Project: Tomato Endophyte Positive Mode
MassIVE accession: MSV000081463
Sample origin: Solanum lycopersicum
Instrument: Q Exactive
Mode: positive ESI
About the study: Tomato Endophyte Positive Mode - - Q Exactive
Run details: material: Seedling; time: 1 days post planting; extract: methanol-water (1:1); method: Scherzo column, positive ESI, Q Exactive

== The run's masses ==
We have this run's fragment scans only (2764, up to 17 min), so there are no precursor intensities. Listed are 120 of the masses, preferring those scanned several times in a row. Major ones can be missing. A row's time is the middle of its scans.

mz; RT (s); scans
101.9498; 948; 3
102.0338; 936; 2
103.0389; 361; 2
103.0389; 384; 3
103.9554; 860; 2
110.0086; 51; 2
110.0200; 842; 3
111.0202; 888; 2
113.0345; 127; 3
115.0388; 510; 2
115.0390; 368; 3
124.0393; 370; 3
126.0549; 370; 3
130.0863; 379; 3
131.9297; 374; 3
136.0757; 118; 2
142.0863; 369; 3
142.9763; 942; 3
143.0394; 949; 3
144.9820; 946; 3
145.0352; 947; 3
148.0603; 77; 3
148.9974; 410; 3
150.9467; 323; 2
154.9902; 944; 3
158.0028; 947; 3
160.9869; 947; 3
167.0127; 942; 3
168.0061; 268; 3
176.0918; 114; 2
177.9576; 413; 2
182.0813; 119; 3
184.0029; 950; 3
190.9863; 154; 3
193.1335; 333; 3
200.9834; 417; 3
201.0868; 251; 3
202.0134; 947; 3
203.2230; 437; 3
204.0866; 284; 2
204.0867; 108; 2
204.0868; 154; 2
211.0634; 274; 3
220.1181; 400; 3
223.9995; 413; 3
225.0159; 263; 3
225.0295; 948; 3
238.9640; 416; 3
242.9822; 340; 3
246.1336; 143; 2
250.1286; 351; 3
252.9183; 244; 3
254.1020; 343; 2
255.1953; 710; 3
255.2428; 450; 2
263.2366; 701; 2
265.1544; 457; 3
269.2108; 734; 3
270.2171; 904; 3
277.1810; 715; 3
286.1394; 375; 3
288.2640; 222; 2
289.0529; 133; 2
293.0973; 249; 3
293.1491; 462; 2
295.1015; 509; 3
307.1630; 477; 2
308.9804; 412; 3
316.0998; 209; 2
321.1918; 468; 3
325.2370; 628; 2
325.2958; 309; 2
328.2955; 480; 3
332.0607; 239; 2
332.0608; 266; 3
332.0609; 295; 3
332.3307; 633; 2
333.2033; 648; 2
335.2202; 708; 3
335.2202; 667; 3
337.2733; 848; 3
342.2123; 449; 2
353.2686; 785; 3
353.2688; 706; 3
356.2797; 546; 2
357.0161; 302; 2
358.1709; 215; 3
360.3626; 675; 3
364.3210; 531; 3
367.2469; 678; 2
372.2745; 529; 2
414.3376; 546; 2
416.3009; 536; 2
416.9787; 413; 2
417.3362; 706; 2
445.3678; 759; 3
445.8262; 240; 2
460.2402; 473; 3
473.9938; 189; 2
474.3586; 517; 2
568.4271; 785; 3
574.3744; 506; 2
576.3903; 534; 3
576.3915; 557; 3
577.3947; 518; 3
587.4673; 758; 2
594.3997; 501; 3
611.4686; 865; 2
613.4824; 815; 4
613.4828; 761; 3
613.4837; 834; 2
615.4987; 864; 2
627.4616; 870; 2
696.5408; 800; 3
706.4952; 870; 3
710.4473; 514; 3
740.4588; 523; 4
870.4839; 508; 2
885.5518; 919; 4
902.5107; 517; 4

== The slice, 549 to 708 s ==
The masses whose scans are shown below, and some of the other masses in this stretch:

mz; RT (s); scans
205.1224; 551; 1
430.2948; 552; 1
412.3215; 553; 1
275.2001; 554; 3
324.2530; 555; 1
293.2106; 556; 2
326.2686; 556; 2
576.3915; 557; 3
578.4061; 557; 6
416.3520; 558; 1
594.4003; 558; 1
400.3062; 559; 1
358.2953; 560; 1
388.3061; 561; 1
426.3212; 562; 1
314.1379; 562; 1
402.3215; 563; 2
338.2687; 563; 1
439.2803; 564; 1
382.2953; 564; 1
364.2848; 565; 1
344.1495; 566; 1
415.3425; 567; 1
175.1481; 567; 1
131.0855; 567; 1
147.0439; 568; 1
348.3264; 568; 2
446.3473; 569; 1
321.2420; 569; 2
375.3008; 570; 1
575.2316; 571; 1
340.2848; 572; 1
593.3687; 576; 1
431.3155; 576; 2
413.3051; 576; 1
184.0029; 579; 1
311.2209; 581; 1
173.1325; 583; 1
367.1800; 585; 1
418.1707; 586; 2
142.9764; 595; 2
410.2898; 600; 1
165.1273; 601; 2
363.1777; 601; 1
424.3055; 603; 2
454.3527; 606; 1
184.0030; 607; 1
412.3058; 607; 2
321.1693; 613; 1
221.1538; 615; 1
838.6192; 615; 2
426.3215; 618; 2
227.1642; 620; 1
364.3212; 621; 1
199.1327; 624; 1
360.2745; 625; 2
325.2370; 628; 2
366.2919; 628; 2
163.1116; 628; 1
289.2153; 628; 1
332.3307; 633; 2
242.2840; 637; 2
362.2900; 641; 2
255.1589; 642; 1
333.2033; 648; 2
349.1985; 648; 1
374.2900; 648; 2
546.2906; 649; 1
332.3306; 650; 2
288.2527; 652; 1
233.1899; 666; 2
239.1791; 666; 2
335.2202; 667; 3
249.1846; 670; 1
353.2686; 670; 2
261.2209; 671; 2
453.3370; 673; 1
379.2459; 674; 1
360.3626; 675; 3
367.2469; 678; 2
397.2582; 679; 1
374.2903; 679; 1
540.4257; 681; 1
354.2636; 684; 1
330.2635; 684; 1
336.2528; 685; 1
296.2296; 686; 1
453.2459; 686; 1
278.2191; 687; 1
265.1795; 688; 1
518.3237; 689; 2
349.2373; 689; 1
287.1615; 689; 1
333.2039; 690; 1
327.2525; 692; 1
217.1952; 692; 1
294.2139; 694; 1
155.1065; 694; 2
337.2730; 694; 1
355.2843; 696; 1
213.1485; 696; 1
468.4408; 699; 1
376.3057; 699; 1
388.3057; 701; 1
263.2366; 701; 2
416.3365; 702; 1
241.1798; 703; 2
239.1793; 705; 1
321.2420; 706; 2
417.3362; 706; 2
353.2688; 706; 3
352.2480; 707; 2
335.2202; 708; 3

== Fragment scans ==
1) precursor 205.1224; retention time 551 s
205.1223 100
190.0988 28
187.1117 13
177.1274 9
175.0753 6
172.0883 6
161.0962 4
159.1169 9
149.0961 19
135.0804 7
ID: Composition C13H17O2+; not identified further.
Peak assignments: 205.1223 C13H17O2+ precursor; 190.0988 C12H14O2+•; 187.1117 C13H15O+ loss of H2O; 177.1274 C12H17O+ loss of CO; 175.0753 C11H11O2+ loss of C2H6; 172.0883 C12H12O+•; 161.0962 C11H13O+ loss of C2H4O; 159.1169 C12H15+ loss of CH2O2; 149.0961 C10H13O+ loss of C3H4O; 135.0804 C9H11O+ loss of C4H6O

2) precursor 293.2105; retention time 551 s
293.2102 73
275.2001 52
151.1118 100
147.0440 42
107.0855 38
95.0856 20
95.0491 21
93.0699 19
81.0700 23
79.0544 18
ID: Composition C18H29O3+; not identified further.
Peak assignments: 293.2102 C18H29O3+ precursor; 275.2001 C18H27O2+ loss of H2O; 151.1118 C10H15O+ loss of C8H14O2; 147.0440 C9H7O2+; 107.0855 C8H11+ loss of C10H18O3; 95.0856 C7H11+ loss of C11H18O3; 95.0491 C6H7O+ loss of C12H22O2; 93.0699 C7H9+; 81.0700 C6H9+; 79.0544 C6H7+

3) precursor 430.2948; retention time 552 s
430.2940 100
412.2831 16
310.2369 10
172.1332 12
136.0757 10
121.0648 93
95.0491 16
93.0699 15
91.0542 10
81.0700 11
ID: Composition C26H40NO4+; not identified further.
Peak assignments: 430.2940 C26H40NO4+ precursor; 412.2831 C26H38NO3+ loss of H2O; 310.2369 C18H32NO3+ loss of C8H8O; 172.1332 C9H18NO2+; 136.0757 C8H10NO+; 121.0648 C8H9O+; 95.0491 C6H7O+; 93.0699 C7H9+; 91.0542 C7H7+; 81.0700 C6H9+

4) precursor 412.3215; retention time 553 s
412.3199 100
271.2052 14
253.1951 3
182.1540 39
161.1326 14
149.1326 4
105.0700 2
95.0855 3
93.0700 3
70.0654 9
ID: Composition C27H42NO2+; not identified further.
Peak assignments: 412.3199 C27H42NO2+ precursor; 271.2052 C19H27O+ loss of C8H15NO; 253.1951 C19H25+ loss of C8H17NO2; 182.1540 C11H20NO+; 161.1326 C12H17+; 149.1326 C11H17+; 105.0700 C8H9+; 95.0855 C7H11+; 93.0700 C7H9+; 70.0654 C4H8N+

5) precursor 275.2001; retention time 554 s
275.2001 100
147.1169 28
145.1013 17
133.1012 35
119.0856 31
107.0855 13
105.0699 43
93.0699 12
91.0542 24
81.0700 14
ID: Composition C18H27O2+; not identified further.
Peak assignments: 275.2001 C18H27O2+ precursor; 147.1169 C11H15+ loss of C7H12O2; 145.1013 C11H13+ loss of C7H14O2; 133.1012 C10H13+ loss of C8H14O2; 119.0856 C9H11+ loss of C9H16O2; 107.0855 C8H11+ loss of C10H16O2; 105.0699 C8H9+ loss of C10H18O2; 93.0699 C7H9+ loss of C11H18O2; 91.0542 C7H7+ loss of C11H20O2; 81.0700 C6H9+ loss of C12H18O2

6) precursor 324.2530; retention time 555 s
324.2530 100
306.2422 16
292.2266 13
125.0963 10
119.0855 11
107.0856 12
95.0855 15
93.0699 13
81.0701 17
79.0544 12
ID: Composition C19H34NO3+; not identified further.
Peak assignments: 324.2530 C19H34NO3+ precursor; 306.2422 C19H32NO2+ loss of H2O; 292.2266 C18H30NO2+ loss of CH4O; 125.0963 C8H13O+ loss of C11H21NO2; 119.0855 C9H11+; 107.0856 C8H11+; 95.0855 C7H11+; 93.0699 C7H9+; 81.0701 C6H9+; 79.0544 C6H7+

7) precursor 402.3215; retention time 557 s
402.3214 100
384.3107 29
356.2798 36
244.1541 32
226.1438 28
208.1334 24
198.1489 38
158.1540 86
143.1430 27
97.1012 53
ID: Best ion formula, uncertain: C22H44NO5+.
Peak assignments: 402.3214 C22H44NO5+ precursor; 384.3107 C22H42NO4+ loss of H2O; 356.2798 C20H38NO4+ loss of C2H6O; 244.1541 C12H22NO4+ loss of C10H22O; 208.1334 C12H18NO2+; 198.1489 C11H20NO2+; 158.1540 C9H20NO+; 143.1430 C9H19O+; 97.1012 C7H13+

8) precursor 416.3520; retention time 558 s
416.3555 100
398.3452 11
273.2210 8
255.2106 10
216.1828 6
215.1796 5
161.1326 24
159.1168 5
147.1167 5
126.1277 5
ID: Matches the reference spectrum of Tomatidine. Formula C27H45NO2, ion [M+H]+, structure CC1CCC2(NC1)OC1CC3C4CCC5CC(O)CCC5(C)C4CCC3(C)C1C2C. Regioisomers cannot be ruled out by MS2.
Peak assignments: 416.3555 C27H46NO2+ precursor; 273.2210 C19H29O+ loss of C8H17NO; 255.2106 C19H27+ loss of C8H19NO2; 215.1796 C16H23+; 161.1326 C12H17+; 159.1168 C12H15+; 147.1167 C11H15+; 126.1277 C8H16N+

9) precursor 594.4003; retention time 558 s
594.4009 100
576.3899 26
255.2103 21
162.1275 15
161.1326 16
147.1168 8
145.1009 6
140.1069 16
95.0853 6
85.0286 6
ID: Ion C33H56NO8+, likely [M+H]+ of C33H55NO8; structure open.
Peak assignments: 594.4009 C33H56NO8+ precursor; 576.3899 C33H54NO7+ loss of H2O; 255.2103 C19H27+; 162.1275 C11H16N+; 161.1326 C12H17+; 147.1168 C11H15+; 145.1009 C11H13+; 140.1069 C8H14NO+; 95.0853 C7H11+; 85.0286 C4H5O2+

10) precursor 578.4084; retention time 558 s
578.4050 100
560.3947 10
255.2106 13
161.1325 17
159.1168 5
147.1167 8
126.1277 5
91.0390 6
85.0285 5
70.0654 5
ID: Ion C33H56NO7+, likely [M+H]+ of C33H55NO7; structure open.
Peak assignments: 578.4050 C33H56NO7+ precursor; 560.3947 C33H54NO6+ loss of H2O; 255.2106 C19H27+; 161.1325 C12H17+; 159.1168 C12H15+; 147.1167 C11H15+; 126.1277 C8H16N+; 91.0390 C3H7O3+; 85.0285 C4H5O2+; 70.0654 C4H8N+
Structure candidates for C33H55NO7 [M+H]+, most likely first: 46% CC1CCC2(NC1)OC1CC3C4CCC5CC(OC6OC(CO)C(O)C(O)C6O)CCC5(C)C4CCC3(C)C1C2C; 54% something else

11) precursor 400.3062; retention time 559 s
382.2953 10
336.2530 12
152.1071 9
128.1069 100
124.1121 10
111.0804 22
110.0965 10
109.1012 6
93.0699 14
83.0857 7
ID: Best ion formula, uncertain: C22H42NO5+.
Peak assignments: 382.2953 C22H40NO4+ loss of H2O; 336.2530 C20H34NO3+; 152.1071 C9H14NO+; 128.1069 C7H14NO+; 124.1121 C8H14N+; 111.0804 C7H11O+; 110.0965 C7H12N+; 109.1012 C8H13+; 93.0699 C7H9+; 83.0857 C6H11+

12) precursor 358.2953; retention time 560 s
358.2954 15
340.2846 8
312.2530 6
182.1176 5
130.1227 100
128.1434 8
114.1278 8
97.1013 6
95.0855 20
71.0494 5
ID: Composition C20H40NO4+; not identified further.
Peak assignments: 358.2954 C20H40NO4+ precursor; 340.2846 C20H38NO3+ loss of H2O; 312.2530 C18H34NO3+ loss of C2H6O; 182.1176 C10H16NO2+; 130.1227 C7H16NO+; 128.1434 C8H18N+; 114.1278 C7H16N+; 97.1013 C7H13+; 95.0855 C7H11+; 71.0494 C4H7O+

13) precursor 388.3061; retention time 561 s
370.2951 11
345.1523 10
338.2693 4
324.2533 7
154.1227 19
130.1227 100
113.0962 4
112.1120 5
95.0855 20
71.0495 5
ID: Ion C21H42NO5+, likely [M+H]+ of C21H41NO5; structure open.
Peak assignments: 370.2951 C21H40NO4+ loss of H2O; 338.2693 C20H36NO3+; 324.2533 C19H34NO3+; 154.1227 C9H16NO+; 130.1227 C7H16NO+; 112.1120 C7H14N+; 95.0855 C7H11+; 71.0495 C4H7O+

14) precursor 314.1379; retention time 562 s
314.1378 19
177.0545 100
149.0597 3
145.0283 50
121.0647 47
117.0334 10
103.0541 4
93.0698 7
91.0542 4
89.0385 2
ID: [M+H]+, C18H19NO4, COc1cc(C=CC(=O)NCCc2ccc(O)cc2)ccc1O, feruloyltyramine [level 2].
Peak assignments: 314.1378 C18H20NO4+ precursor; 177.0545 C10H9O3+ feruloyl acylium; 149.0597 C9H9O2+ from *C=Cc1ccc(O)c(OC)c1; 145.0283 C9H5O2+ loss of C9H15NO2; 121.0647 C8H9O+ from *CCc1ccc(O)cc1; 117.0334 C8H5O+ loss of C10H15NO3; 103.0541 C8H7+; 93.0698 C7H9+; 91.0542 C7H7+ benzyl/tropylium

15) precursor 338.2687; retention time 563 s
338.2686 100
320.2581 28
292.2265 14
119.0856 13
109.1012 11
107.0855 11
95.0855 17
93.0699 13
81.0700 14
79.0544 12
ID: Composition C20H36NO3+; not identified further.
Peak assignments: 338.2686 C20H36NO3+ precursor; 320.2581 C20H34NO2+ loss of H2O; 292.2265 C18H30NO2+ loss of C2H6O; 119.0856 C9H11+; 109.1012 C8H13+; 107.0855 C8H11+; 95.0855 C7H11+; 93.0699 C7H9+; 81.0700 C6H9+; 79.0544 C6H7+

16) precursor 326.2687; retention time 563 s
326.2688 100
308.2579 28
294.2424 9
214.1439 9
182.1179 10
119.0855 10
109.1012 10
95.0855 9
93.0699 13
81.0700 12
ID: Composition C19H36NO3+; not identified further.
Peak assignments: 326.2688 C19H36NO3+ precursor; 308.2579 C19H34NO2+ loss of H2O; 294.2424 C18H32NO2+ loss of CH4O; 214.1439 C11H20NO3+ loss of C8H16; 182.1179 C10H16NO2+ loss of C9H20O; 119.0855 C9H11+; 109.1012 C8H13+; 95.0855 C7H11+; 93.0699 C7H9+; 81.0700 C6H9+

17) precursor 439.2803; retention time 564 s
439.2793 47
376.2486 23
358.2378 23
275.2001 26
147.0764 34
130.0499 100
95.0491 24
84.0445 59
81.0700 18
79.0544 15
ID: Ion C23H39N2O6+, likely [M+H]+ of C23H38N2O6; structure open.
Peak assignments: 439.2793 C23H39N2O6+ precursor; 376.2486 C22H34NO4+ loss of CH5NO2; 358.2378 C22H32NO3+; 275.2001 C18H27O2+ loss of C5H12N2O4; 147.0764 C5H11N2O3+; 130.0499 C5H8NO3+; 95.0491 C6H7O+; 84.0445 C4H6NO+; 81.0700 C6H9+; 79.0544 C6H7+

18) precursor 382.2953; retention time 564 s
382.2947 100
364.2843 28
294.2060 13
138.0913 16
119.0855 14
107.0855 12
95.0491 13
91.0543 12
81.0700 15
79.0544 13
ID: Composition C22H40NO4+; not identified further.
Peak assignments: 382.2947 C22H40NO4+ precursor; 364.2843 C22H38NO3+ loss of H2O; 294.2060 C17H28NO3+ loss of C5H12O; 138.0913 C8H12NO+; 119.0855 C9H11+; 107.0855 C8H11+; 95.0491 C6H7O+; 91.0543 C7H7+; 81.0700 C6H9+; 79.0544 C6H7+

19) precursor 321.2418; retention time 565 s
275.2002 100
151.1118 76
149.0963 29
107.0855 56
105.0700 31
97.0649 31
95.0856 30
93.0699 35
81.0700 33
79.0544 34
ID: Ion C20H33O3+, likely [M+H]+ of C20H32O3; structure open.
Peak assignments: 275.2002 C18H27O2+ loss of C2H6O; 151.1118 C10H15O+ loss of C10H18O2; 149.0963 C10H13O+ loss of C10H20O2; 107.0855 C8H11+; 105.0700 C8H9+; 97.0649 C6H9O+; 95.0856 C7H11+; 93.0699 C7H9+; 81.0700 C6H9+; 79.0544 C6H7+

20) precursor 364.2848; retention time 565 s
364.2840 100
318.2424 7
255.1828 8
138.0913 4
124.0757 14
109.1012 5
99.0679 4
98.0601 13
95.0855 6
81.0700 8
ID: Composition C22H38NO3+; not identified further.
Peak assignments: 364.2840 C22H38NO3+ precursor; 318.2424 C20H32NO2+ loss of C2H6O; 138.0913 C8H12NO+; 124.0757 C7H10NO+; 109.1012 C8H13+; 98.0601 C5H8NO+; 95.0855 C7H11+; 81.0700 C6H9+

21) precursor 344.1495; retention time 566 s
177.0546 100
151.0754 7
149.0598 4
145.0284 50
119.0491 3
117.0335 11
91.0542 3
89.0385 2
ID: n-feruloyl-3-methoxytyramine, C19H21NO5, [M+H]+, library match (level 2). SMILES COc1cc(C=CC(O)=NCCc2ccc(O)c(OC)c2)ccc1O.
Peak assignments: 177.0546 C10H9O3+ loss of C9H13NO2; 151.0754 C9H11O2+ loss of C10H11NO3; 149.0598 C9H9O2+ loss of C10H13NO3; 145.0284 C9H5O2+ loss of C10H17NO3; 119.0491 C8H7O+; 117.0335 C8H5O+

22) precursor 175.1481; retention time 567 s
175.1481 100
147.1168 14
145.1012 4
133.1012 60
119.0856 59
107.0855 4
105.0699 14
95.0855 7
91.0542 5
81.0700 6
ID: Composition C13H19+; not identified further.
Peak assignments: 175.1481 C13H19+ precursor; 147.1168 C11H15+ loss of C2H4; 145.1012 C11H13+ loss of C2H6; 133.1012 C10H13+ loss of C3H6; 119.0856 C9H11+ loss of C4H8; 107.0855 C8H11+ loss of C5H8; 105.0699 C8H9+ loss of C5H10; 95.0855 C7H11+ loss of C6H8; 91.0542 C7H7+ loss of C6H12; 81.0700 C6H9+ loss of C7H10
Structure candidates for C13H20O [M+H-H2O]+, most likely first: 12% 2,5,5-trimethyl-1,3,6,7-tetrahydronaphthalen-2-ol, CC1(O)CC=C2C(=CCCC2(C)C)C1; 3% CC1=CC2=CC(O)CC(C)(C)C2CC1 (in silico); 85% something else

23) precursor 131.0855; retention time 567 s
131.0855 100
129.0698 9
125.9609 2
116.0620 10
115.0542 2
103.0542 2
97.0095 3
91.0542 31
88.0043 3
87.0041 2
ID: Composition C10H11+; not identified further.
Peak assignments: 131.0855 C10H11+ precursor; 116.0620 C9H8+•; 115.0542 C9H7+ loss of CH4; 103.0542 C8H7+ loss of C2H4; 91.0542 C7H7+ loss of C3H4

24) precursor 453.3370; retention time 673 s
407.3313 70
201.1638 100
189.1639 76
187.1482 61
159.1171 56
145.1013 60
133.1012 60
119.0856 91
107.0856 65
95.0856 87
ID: Best ion formula, uncertain: C30H45O3+. A better scan would help confirm this.
Peak assignments: 407.3313 C29H43O+ loss of CH2O2; 201.1638 C15H21+; 189.1639 C14H21+; 187.1482 C14H19+; 159.1171 C12H15+; 145.1013 C11H13+; 133.1012 C10H13+; 119.0856 C9H11+; 107.0856 C8H11+; 95.0856 C7H11+

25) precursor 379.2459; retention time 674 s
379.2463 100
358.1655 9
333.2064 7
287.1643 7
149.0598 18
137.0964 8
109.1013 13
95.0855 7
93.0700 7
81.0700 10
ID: Best ion formula, uncertain: C22H35O5+. A better scan would help confirm this.
Peak assignments: 379.2463 C22H35O5+ precursor; 333.2064 C20H29O4+ loss of C2H6O; 149.0598 C9H9O2+; 137.0964 C9H13O+; 109.1013 C8H13+; 95.0855 C7H11+; 93.0700 C7H9+; 81.0700 C6H9+

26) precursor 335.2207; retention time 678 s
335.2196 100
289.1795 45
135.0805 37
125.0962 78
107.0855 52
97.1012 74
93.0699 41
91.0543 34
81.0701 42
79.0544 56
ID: Best ion formula, uncertain: C18H32NaO4+. A better scan would help confirm this.
Peak assignments: 335.2196 C18H32NaO4+ precursor; 135.0805 C9H11O+; 125.0962 C8H13O+; 107.0855 C8H11+; 97.1012 C7H13+; 93.0699 C7H9+; 91.0543 C7H7+; 81.0701 C6H9+; 79.0544 C6H7+

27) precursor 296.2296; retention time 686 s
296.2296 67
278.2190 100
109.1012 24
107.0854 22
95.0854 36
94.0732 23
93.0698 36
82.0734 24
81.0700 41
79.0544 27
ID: Composition C18H31O3+; not identified further. What was isolated is the M+1 isotope of that ion.

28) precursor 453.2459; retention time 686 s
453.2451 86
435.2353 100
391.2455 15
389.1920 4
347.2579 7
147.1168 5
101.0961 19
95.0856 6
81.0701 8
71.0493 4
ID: Ion C22H38NaO8+, likely [M+Na]+ of C22H38O8; structure open. A better scan would help confirm this.
Peak assignments: 453.2451 C22H38NaO8+ precursor; 435.2353 C22H36NaO7+ loss of H2O; 391.2455 C21H36NaO5+ loss of CH2O3; 147.1168 C11H15+; 101.0961 C6H13O+; 95.0856 C7H11+; 81.0701 C6H9+; 71.0493 C4H7O+

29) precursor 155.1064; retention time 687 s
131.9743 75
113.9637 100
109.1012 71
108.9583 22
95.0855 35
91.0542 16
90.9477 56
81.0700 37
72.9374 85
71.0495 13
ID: Ion C9H15O2+, likely [M+H]+ of C9H14O2; structure open. Some main peaks are unassigned, so the spectrum may be mixed.

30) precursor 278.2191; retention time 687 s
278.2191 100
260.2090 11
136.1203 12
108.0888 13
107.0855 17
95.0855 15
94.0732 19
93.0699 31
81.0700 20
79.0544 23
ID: Composition C18H29O2+; not identified further. Class: Fatty Acyls. What was isolated is the M+1 isotope of that ion.

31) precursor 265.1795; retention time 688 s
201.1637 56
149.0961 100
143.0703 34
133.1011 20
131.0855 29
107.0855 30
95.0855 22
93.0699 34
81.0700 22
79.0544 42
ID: Tentatively the lipid FA 16:4;O (C16H24O3, [M+H]+).
Peak assignments: 201.1637 C15H21+ loss of CH2O2 + H2O; 149.0961 C10H13O+ loss of C6H12O2; 143.0703 C7H11O3+ loss of C9H14; 133.1011 C10H13+ loss of C6H12O3; 131.0855 C10H11+ loss of C6H14O3; 107.0855 C8H11+ loss of C8H14O3; 95.0855 C7H11+ loss of C9H14O3; 93.0699 C7H9+ loss of C9H16O3; 81.0700 C6H9+ loss of C10H16O3; 79.0544 C6H7+ loss of C10H18O3

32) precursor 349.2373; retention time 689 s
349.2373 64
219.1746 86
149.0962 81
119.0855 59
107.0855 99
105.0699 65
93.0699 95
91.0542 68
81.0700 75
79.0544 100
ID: Tentatively the lipid MG 18:4;O (C21H34O5, [M+H-H2O]+).
Peak assignments: 349.2373 C21H33O4+ precursor; 219.1746 C15H23O+ loss of C6H10O3; 149.0962 C10H13O+; 119.0855 C9H11+; 107.0855 C8H11+; 105.0699 C8H9+; 93.0699 C7H9+; 91.0542 C7H7+; 81.0700 C6H9+; 79.0544 C6H7+

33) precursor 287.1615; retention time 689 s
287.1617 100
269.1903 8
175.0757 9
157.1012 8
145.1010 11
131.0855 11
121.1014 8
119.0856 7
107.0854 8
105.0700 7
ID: Appears at about the same time as scan 31, and together they fit one molecule, C16H24O3, as [M+H]+ there and [M+Na]+ here. So this ion is probably C16H24NaO3+.
Peak assignments: 287.1617 C16H24NaO3+ precursor; 175.0757 C11H11O2+; 157.1012 C12H13+; 145.1010 C11H13+ loss of C5H11NaO3; 131.0855 C10H11+ loss of C6H13NaO3; 121.1014 C9H13+ loss of C7H11NaO3; 119.0856 C9H11+ loss of C7H13NaO3; 107.0854 C8H11+ loss of C8H13NaO3; 105.0700 C8H9+ loss of C8H15NaO3

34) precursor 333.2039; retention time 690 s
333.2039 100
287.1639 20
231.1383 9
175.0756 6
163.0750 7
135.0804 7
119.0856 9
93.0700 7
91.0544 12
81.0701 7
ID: Ion C18H30NaO4+, likely [M+Na]+ of C18H30O4; structure open.
Peak assignments: 333.2039 C18H30NaO4+ precursor; 231.1383 C15H19O2+; 175.0756 C11H11O2+; 163.0750 C10H11O2+; 135.0804 C9H11O+ loss of C9H19NaO3; 119.0856 C9H11+; 93.0700 C7H9+; 91.0544 C7H7+; 81.0701 C6H9+

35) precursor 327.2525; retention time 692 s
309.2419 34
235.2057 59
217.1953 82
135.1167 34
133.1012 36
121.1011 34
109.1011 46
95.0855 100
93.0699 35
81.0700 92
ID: Tentatively the lipid MG 16:2 (C19H34O4, [M+H]+).
Peak assignments: 309.2419 C19H33O3+ loss of H2O; 235.2057 C16H27O+ loss of C3H8O3; 217.1953 C16H25+; 135.1167 C10H15+ loss of C9H20O4; 133.1012 C10H13+; 121.1011 C9H13+; 109.1011 C8H13+; 95.0855 C7H11+; 93.0699 C7H9+; 81.0700 C6H9+

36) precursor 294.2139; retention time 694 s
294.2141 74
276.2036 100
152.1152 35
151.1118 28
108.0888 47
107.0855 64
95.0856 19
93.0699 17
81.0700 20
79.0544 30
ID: Composition C18H29O3+; not identified further. What was isolated is the M+1 isotope of that ion.

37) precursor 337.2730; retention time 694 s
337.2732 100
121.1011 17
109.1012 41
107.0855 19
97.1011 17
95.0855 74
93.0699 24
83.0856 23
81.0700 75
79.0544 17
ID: Tentatively the lipid MG 18:2 (C21H38O4, [M+H-H2O]+).
Peak assignments: 337.2732 C21H37O3+ precursor; 121.1011 C9H13+; 109.1012 C8H13+; 107.0855 C8H11+; 97.1011 C7H13+; 95.0855 C7H11+; 93.0699 C7H9+; 83.0856 C6H11+; 81.0700 C6H9+; 79.0544 C6H7+

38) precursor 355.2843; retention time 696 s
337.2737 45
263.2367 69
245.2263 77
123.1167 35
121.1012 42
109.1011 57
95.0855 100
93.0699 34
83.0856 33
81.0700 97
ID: Comes out with scan 37, and the two masses fit one molecule, C21H38O4, as [M+H-H2O]+ there and [M+H]+ here. So this ion is probably C21H39O4+.
Peak assignments: 337.2737 C21H37O3+ loss of H2O; 263.2367 C18H31O+ loss of C3H8O3; 245.2263 C18H29+; 123.1167 C9H15+; 121.1012 C9H13+; 109.1011 C8H13+; 95.0855 C7H11+; 93.0699 C7H9+; 83.0856 C6H11+; 81.0700 C6H9+

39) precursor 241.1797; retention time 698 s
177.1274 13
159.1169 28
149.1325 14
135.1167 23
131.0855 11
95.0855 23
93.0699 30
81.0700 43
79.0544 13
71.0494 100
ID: Ion C14H25O3+, likely [M+H]+ of C14H24O3; structure open.
Peak assignments: 177.1274 C12H17O+; 159.1169 C12H15+; 149.1325 C11H17+ loss of C3H8O3; 135.1167 C10H15+ loss of C4H10O3; 131.0855 C10H11+; 95.0855 C7H11+ loss of C7H14O3; 93.0699 C7H9+ loss of C7H16O3; 81.0700 C6H9+ loss of C8H16O3; 79.0544 C6H7+ loss of C8H18O3; 71.0494 C4H7O+ loss of C10H18O2
Structure candidates for C14H24O3 [M+H]+, most likely first: 21% methyl 12-methoxydodeca-9,11-dienoate, COC=CC=CCCCCCCCC(=O)OC; 79% something else

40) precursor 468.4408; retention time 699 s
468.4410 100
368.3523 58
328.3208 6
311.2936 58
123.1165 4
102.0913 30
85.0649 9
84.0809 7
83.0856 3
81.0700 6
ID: Likely CCCCCCCCCCCCCCCCCC(=O)OCCN1C(C)(C)CC(O)CC1(C)C or a close isomer (C29H57NO3, [M+H]+). Class: Fatty Acyls.
Peak assignments: 468.4410 C29H58NO3+ precursor; 368.3523 C23H46NO2+ loss of C6H12O; 328.3208 C20H42NO2+ loss of C9H16O; 311.2936 C20H39O2+ loss of C9H19NO; 123.1165 C9H15+; 102.0913 C5H12NO+; 85.0649 C5H9O+; 84.0809 C5H10N+; 83.0856 C6H11+; 81.0700 C6H9+

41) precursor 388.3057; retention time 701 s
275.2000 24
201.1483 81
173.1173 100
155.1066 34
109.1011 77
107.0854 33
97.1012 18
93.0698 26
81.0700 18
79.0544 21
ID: Ion C21H42NO5+, likely [M+NH4]+ of C21H38O5; structure open.
Peak assignments: 275.2000 C18H27O2+; 201.1483 C11H21O3+ loss of C10H21NO2; 173.1173 C9H17O3+; 155.1066 C9H15O2+; 109.1011 C8H13+; 107.0854 C8H11+; 97.1012 C7H13+; 93.0698 C7H9+; 81.0700 C6H9+; 79.0544 C6H7+

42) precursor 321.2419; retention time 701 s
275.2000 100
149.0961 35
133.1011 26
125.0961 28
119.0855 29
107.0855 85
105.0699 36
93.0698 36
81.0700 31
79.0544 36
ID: Tentatively the lipid FA 18:4;O ethyl ester (C20H32O3, [M+H]+).
Peak assignments: 275.2000 C18H27O2+ loss of C2H6O; 149.0961 C10H13O+ loss of C10H20O2; 133.1011 C10H13+ loss of C10H20O3; 125.0961 C8H13O+ loss of C12H20O2; 119.0855 C9H11+; 107.0855 C8H11+; 105.0699 C8H9+; 93.0698 C7H9+; 81.0700 C6H9+; 79.0544 C6H7+

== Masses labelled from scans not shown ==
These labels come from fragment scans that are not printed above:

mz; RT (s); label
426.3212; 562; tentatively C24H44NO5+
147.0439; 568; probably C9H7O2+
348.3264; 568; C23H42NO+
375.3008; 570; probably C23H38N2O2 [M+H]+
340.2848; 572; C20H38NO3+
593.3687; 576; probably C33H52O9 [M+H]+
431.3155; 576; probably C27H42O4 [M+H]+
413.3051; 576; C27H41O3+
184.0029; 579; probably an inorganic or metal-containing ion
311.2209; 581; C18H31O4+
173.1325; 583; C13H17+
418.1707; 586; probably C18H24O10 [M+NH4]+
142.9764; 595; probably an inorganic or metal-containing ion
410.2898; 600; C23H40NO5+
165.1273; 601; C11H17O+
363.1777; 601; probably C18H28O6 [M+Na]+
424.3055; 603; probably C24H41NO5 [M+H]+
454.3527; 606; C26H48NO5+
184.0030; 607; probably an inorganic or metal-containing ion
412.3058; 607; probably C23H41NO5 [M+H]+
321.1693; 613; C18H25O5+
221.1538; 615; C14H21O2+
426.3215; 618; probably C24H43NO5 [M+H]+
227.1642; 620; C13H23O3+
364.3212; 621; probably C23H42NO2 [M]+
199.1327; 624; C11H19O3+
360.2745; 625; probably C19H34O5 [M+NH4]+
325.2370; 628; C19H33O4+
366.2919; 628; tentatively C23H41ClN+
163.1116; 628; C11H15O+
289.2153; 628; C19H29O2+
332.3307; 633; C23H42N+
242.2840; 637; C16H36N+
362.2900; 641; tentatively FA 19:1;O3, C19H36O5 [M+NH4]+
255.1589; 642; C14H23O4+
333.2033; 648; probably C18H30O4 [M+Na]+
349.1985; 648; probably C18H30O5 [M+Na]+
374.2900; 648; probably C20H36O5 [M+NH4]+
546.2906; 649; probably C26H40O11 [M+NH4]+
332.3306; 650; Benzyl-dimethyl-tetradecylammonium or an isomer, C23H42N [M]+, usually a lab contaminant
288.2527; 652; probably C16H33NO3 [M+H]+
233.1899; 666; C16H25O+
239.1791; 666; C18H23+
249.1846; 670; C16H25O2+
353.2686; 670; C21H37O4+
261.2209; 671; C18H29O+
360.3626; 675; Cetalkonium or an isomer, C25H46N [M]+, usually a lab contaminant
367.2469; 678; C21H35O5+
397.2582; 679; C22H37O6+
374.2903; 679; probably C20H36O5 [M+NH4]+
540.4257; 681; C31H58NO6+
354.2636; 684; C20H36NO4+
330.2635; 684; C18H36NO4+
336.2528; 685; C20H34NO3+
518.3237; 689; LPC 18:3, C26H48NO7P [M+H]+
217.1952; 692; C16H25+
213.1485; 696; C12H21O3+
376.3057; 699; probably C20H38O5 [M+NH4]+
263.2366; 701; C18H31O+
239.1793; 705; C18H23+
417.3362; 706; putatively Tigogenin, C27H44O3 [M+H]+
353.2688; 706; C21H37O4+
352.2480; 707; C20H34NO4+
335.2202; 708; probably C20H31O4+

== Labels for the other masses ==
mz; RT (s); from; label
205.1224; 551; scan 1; C13H17O2+
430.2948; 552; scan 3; C26H40NO4+
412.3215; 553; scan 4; C27H42NO2+
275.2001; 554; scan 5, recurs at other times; C18H27O2+ (perhaps background, or a peak's tail)
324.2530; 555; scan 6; C19H34NO3+
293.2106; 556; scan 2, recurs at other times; C18H29O3+ (perhaps background, or a peak's tail)
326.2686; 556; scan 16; C19H36NO3+
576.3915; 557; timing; probably [M+H-H2O]+ of the molecule that gives 594.4003 (C33H55NO8)
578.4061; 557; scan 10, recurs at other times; probably C33H55NO7 [M+H]+ (perhaps background, or a peak's tail)
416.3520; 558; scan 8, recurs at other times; putatively Tomatidine, C27H45NO2 [M+H]+ (perhaps background, or a peak's tail)
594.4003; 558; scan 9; probably C33H55NO8 [M+H]+
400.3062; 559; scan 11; tentatively C22H42NO5+
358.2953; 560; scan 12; C20H40NO4+
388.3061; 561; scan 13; probably C21H41NO5 [M+H]+
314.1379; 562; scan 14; putatively feruloyltyramine, C18H19NO4 [M+H]+
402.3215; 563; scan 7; tentatively C22H44NO5+
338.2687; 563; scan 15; C20H36NO3+
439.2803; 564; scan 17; probably C23H38N2O6 [M+H]+
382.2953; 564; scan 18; C22H40NO4+
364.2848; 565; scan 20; C22H38NO3+
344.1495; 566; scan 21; putatively n-feruloyl-3-methoxytyramine, C19H21NO5 [M+H]+
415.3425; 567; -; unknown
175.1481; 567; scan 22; C13H19+
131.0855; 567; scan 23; C10H11+
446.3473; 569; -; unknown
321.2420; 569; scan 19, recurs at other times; probably C20H32O3 [M+H]+ (perhaps background, or a peak's tail)
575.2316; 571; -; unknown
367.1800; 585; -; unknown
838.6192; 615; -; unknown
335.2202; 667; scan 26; tentatively C18H32NaO4+
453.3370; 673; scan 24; tentatively C30H45O3+
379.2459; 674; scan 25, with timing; tentatively C22H35O5+, though it may just be [M+Na]+ of the molecule that gives 374.2903 (C20H36O5)
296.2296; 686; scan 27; perhaps an isotope peak of C18H31O3+
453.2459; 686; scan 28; probably C22H38O8 [M+Na]+
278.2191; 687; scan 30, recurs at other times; perhaps an isotope peak of C18H29O2+ (perhaps background, or a peak's tail)
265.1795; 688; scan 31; tentatively FA 16:4;O, C16H24O3 [M+H]+
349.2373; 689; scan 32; tentatively MG 18:4;O, C21H34O5 [M+H-H2O]+
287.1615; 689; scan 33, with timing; probably [M+Na]+ of the molecule that gives 265.1795 (tentatively FA 16:4;O)
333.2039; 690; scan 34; probably C18H30O4 [M+Na]+
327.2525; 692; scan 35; tentatively MG 16:2, C19H34O4 [M+H]+
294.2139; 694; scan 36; perhaps an isotope peak of C18H29O3+
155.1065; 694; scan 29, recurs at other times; probably C9H14O2 [M+H]+ (the spectrum may be mixed) (perhaps background, or a peak's tail)
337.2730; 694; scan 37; tentatively MG 18:2, C21H38O4 [M+H-H2O]+
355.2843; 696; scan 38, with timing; probably [M+H]+ of the molecule that gives 337.2730 (tentatively MG 18:2)
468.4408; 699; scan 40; likely CCCCCCCCCCCCCCCCCC(=O)OCCN1C(C)(C)CC(O)CC1(C)C or an isomer, C29H57NO3 [M+H]+, usually a lab contaminant
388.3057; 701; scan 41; probably C21H38O5 [M+NH4]+
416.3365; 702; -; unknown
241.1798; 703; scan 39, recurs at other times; probably C14H24O3 [M+H]+ (perhaps background, or a peak's tail)
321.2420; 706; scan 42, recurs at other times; tentatively FA 18:4;O ethyl ester, C20H32O3 [M+H]+ (perhaps background, or a peak's tail)

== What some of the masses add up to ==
- At 558 s, 2 masses probably come from one molecule, C33H55NO8: 594.4003 [M+H]+ and 576.3915 [M+H-H2O]+.
- At 688 s, 2 masses probably come from one molecule, tentatively FA 16:4;O (C16H24O3): 265.1795 [M+H]+ and 287.1615 [M+Na]+.
- At 694 s, 2 masses probably come from one molecule, tentatively MG 18:2 (C21H38O4): 337.2730 [M+H-H2O]+ and 355.2843 [M+H]+.